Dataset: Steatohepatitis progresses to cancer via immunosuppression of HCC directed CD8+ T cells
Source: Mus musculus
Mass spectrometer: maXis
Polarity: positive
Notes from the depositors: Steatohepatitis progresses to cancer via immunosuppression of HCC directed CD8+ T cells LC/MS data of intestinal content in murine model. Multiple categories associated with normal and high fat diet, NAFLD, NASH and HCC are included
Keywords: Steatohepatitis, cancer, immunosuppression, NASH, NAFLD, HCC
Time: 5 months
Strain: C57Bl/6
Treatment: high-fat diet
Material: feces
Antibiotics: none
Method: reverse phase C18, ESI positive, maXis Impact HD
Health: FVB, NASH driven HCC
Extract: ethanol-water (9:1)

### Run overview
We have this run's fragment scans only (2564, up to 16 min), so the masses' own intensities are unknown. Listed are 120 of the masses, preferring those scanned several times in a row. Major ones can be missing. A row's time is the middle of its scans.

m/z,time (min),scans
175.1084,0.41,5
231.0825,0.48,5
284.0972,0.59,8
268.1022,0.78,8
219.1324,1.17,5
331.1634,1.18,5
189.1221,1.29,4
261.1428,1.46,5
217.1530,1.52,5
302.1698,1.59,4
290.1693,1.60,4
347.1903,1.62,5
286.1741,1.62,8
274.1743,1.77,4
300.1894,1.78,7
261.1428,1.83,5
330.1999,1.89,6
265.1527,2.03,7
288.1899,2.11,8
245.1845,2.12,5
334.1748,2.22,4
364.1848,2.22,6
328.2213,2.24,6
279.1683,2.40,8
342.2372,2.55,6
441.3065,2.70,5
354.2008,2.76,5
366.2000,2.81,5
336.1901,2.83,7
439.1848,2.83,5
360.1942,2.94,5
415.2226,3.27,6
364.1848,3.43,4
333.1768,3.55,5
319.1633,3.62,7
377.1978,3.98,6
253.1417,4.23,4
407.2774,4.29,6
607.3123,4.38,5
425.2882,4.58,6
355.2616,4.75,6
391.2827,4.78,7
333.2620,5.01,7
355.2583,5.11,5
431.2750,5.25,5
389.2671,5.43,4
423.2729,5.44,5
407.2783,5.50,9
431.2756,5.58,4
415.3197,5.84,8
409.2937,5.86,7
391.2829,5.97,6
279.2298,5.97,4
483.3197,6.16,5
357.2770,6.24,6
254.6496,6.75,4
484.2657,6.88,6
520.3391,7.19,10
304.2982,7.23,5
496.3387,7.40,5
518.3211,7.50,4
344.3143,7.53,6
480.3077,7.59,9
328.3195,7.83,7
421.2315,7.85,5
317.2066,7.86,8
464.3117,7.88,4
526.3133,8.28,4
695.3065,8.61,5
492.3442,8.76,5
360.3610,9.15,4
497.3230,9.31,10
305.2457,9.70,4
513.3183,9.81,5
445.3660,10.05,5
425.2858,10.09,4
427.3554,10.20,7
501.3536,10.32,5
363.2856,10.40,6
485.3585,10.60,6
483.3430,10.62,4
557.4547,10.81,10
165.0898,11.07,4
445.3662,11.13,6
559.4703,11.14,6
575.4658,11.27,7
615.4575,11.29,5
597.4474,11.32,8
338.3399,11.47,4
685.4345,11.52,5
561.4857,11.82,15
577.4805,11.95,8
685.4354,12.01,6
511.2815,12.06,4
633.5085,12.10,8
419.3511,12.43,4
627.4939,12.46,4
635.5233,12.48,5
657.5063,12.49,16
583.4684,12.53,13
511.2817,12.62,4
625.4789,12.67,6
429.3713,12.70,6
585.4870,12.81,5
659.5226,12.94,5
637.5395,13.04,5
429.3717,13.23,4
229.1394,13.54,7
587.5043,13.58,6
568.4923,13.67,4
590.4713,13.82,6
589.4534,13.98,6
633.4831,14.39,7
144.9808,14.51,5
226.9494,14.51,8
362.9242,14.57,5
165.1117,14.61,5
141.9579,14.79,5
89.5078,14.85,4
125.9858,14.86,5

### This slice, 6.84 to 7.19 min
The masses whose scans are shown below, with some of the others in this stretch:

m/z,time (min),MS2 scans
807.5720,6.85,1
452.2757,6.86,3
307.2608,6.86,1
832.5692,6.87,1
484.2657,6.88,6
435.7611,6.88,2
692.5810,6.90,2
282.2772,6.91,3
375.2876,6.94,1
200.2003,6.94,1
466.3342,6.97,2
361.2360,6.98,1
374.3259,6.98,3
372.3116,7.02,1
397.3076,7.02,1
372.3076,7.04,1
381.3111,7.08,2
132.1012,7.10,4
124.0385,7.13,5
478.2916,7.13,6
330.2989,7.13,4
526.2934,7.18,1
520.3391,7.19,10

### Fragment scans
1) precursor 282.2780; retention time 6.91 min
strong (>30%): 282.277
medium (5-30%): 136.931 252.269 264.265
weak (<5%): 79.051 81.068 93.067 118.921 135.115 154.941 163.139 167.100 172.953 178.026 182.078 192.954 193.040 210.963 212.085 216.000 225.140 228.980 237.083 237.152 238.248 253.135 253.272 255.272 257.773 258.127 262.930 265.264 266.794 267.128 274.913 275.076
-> Ion formula probably C18H36NO+.

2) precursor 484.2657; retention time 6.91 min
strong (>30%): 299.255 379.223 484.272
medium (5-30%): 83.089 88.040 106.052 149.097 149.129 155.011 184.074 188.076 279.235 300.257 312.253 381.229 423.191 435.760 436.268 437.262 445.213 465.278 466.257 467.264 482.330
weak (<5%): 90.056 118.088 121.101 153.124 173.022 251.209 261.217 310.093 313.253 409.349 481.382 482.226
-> Probably LPS 15:0, C21H42NO9P, as [M+H]+. (p = 0.75).
Annotated peaks: 88.040 = C3H6NO2+; 121.101 = C9H13+; 149.097 = C10H13O+; 299.255 = C18H35O3+ (loss of C3H8NO6P); 312.253 = C18H34NO3+ (loss of C3H9O6P); 379.223 = C18H36O6P+ (loss of C3H7NO3); 466.257 = C21H41NO8P+ (loss of H2O)

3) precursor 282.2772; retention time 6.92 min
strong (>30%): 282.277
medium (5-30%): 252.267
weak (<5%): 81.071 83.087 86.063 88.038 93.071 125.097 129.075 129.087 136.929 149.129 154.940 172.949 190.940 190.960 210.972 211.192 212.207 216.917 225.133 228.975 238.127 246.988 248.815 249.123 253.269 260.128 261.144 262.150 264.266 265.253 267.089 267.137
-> Ion formula probably C18H36NO+.

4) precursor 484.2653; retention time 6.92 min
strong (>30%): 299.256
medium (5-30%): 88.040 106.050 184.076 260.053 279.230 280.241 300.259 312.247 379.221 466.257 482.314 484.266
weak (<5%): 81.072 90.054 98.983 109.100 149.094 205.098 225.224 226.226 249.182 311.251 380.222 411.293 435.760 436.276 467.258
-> A weak lead: LPS 15:0, C21H42NO9P, [M+H]+. (p = 0.51).
Annotated peaks: 98.983 = H4O4P+; 106.050 = C3H8NO3+; 184.076 = C12H10NO+; 205.098 = C9H18O3P+; 249.182 = C16H25O2+; 279.230 = C18H31O2+; 299.256 = C18H35O3+ (loss of C3H8NO6P); 379.221 = C18H36O6P+ (loss of C3H7NO3); 466.257 = C21H41NO8P+ (loss of H2O); 484.266 = C21H43NO9P+ precursor

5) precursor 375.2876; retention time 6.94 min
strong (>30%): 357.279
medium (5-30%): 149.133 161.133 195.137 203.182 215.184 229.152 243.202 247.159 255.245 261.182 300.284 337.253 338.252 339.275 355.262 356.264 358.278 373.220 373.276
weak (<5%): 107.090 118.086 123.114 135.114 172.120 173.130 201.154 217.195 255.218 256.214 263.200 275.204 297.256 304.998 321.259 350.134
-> Ion formula C24H39O3+; adduct and structure open. (p = 1.00). Class: Steroids and steroid derivatives.
Annotated peaks: 149.133 = C11H17+; 161.133 = C12H17+; 173.130 = C13H17+; 195.137 = C12H19O2+ (loss of C12H20O); 217.195 = C16H25+ (loss of C8H14O3); 261.182 = C17H25O2+ (loss of C7H14O); 263.200 = C17H27O2+ (loss of C7H12O); 357.279 = C24H37O2+ (loss of H2O)

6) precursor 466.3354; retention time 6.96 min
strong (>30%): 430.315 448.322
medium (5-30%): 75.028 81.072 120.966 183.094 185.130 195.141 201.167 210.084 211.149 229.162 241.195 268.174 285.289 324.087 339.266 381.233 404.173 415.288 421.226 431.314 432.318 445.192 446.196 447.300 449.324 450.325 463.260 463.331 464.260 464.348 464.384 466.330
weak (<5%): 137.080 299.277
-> Ion formula C27H48NO3S+; adduct and structure open. A better scan would help confirm this.

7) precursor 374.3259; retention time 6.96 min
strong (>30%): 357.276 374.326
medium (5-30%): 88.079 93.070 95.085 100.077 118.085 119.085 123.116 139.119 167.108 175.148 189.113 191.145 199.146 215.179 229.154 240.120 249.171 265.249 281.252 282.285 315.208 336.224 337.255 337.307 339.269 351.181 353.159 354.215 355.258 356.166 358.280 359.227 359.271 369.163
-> Ion formula probably C21H44NO4+. A better scan would help confirm this. Some main peaks are unassigned, so the spectrum may be mixed.

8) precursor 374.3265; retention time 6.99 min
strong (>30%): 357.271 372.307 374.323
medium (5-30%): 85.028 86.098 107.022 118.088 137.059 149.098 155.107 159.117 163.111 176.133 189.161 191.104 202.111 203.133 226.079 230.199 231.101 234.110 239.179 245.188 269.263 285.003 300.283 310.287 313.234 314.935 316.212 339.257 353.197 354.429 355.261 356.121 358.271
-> Ion formula probably C21H44NO4+. A better scan would help confirm this.

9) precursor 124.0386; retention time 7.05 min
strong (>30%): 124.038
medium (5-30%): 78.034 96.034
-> Tentatively Picolinic acid, O=C(O)c1ccccn1 (C6H5NO2, [M+H]+). A better scan would help confirm this. (p = 0.68).
Structure candidates for C6H5NO2 [M+H]+, most likely first: Picolinic acid, O=C(O)c1ccccn1, p=0.68; nicotinic acid, O=C(O)c1cccnc1, p=0.13; Isonicotinic acid, O=C(O)c1ccncc1, p=0.03; none of these, p=0.16
Annotated peaks: 78.034 = C5H4N+ (loss of CH2O2); 124.038 = C6H6NO2+ precursor

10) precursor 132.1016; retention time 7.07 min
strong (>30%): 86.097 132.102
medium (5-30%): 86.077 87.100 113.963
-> Ion formula C6H14NO2+; adduct and structure open. A better scan would help confirm this.

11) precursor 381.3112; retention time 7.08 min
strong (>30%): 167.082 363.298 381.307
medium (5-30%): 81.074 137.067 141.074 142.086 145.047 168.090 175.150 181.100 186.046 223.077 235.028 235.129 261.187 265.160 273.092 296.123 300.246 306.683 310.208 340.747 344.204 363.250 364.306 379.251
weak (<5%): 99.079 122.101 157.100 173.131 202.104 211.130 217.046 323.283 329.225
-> Neutral losses: H2O to 363.298. Fragments with one fitting formula: 142.086 C7H12NO2+.

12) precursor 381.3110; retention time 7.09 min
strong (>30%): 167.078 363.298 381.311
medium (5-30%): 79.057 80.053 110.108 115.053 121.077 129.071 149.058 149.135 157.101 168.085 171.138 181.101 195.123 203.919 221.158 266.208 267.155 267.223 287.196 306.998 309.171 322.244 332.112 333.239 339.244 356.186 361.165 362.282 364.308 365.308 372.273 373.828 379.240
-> Neutral losses: H2O to 363.298. Fragments with one fitting formula: 157.101 C12H13+.

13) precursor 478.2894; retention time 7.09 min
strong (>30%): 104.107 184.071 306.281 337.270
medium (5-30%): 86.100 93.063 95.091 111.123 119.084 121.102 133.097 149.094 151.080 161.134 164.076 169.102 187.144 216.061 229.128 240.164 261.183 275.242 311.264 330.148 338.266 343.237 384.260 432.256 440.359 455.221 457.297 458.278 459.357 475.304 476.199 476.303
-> Ion formula C23H45NO7P+; adduct and structure open. (p = 0.93). Class: Glycerophospholipids.
Annotated peaks: 104.107 = C5H14NO+; 119.084 = C9H11+; 149.094 = C10H13O+; 184.071 = C5H15NO4P+; 216.061 = C5H15NO6P+; 261.183 = C17H25O2+; 337.270 = C21H37O3+ (loss of C2H8NO4P); 338.266 = C20H36NO3+ (loss of C3H9O4P); 343.237 = C19H36O3P+ (loss of C4H9NO4)

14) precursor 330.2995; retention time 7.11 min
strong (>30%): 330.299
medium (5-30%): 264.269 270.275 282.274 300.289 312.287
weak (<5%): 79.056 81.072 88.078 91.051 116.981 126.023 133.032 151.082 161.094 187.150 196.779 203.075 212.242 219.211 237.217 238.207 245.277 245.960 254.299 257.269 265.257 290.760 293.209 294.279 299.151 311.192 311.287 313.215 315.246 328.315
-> Ion formula probably C19H40NO3+.

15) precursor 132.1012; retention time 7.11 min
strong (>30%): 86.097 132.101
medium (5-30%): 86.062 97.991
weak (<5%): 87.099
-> Ion formula probably C6H14NO2+. A better scan would help confirm this.

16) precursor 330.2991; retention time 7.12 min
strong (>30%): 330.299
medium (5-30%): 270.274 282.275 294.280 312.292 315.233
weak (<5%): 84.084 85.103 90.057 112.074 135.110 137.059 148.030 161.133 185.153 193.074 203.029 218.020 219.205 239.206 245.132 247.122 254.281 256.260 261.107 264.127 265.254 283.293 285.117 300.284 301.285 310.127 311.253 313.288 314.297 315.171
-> Ion formula C19H40NO3+; adduct and structure open.

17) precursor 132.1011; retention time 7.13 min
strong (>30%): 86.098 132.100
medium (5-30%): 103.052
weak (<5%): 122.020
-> Ion formula C6H14NO2+; adduct and structure open.

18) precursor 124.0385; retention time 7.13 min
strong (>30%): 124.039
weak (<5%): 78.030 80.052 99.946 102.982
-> Ion formula C6H6NO2+; adduct and structure open.

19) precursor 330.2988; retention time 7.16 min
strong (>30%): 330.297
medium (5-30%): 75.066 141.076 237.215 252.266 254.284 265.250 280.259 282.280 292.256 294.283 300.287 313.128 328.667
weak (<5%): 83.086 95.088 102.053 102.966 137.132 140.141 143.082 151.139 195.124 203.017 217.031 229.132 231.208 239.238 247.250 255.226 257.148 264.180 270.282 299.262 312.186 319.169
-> Ion formula probably C19H40NO3+.

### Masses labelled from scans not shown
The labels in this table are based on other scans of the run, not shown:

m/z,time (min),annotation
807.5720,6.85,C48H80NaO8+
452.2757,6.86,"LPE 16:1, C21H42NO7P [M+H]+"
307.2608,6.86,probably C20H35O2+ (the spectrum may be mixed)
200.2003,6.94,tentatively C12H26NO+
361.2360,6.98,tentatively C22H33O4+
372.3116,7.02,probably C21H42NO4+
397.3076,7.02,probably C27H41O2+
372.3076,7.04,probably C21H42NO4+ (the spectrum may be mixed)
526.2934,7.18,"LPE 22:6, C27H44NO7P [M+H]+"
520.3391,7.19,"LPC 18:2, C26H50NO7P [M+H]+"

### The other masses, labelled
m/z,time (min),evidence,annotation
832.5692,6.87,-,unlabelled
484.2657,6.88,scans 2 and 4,"likely LPS 15:0, C21H42NO9P [M+H]+"
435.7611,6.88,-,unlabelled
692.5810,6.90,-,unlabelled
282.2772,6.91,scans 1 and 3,tentatively C18H36NO+
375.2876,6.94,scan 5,C24H39O3+
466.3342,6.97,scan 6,probably C27H48NO3S+
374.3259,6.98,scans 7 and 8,tentatively C21H44NO4+ (the spectrum may be mixed)
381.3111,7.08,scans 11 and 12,unlabelled
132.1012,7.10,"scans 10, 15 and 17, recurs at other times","probably C6H14NO2+ (perhaps background, or a peak's tail)"
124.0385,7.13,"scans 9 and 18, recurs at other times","tentatively Picolinic acid, C6H5NO2 [M+H]+ (perhaps background, or a peak's tail)"
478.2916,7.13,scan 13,C23H45NO7P+
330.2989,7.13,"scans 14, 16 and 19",tentatively C19H40NO3+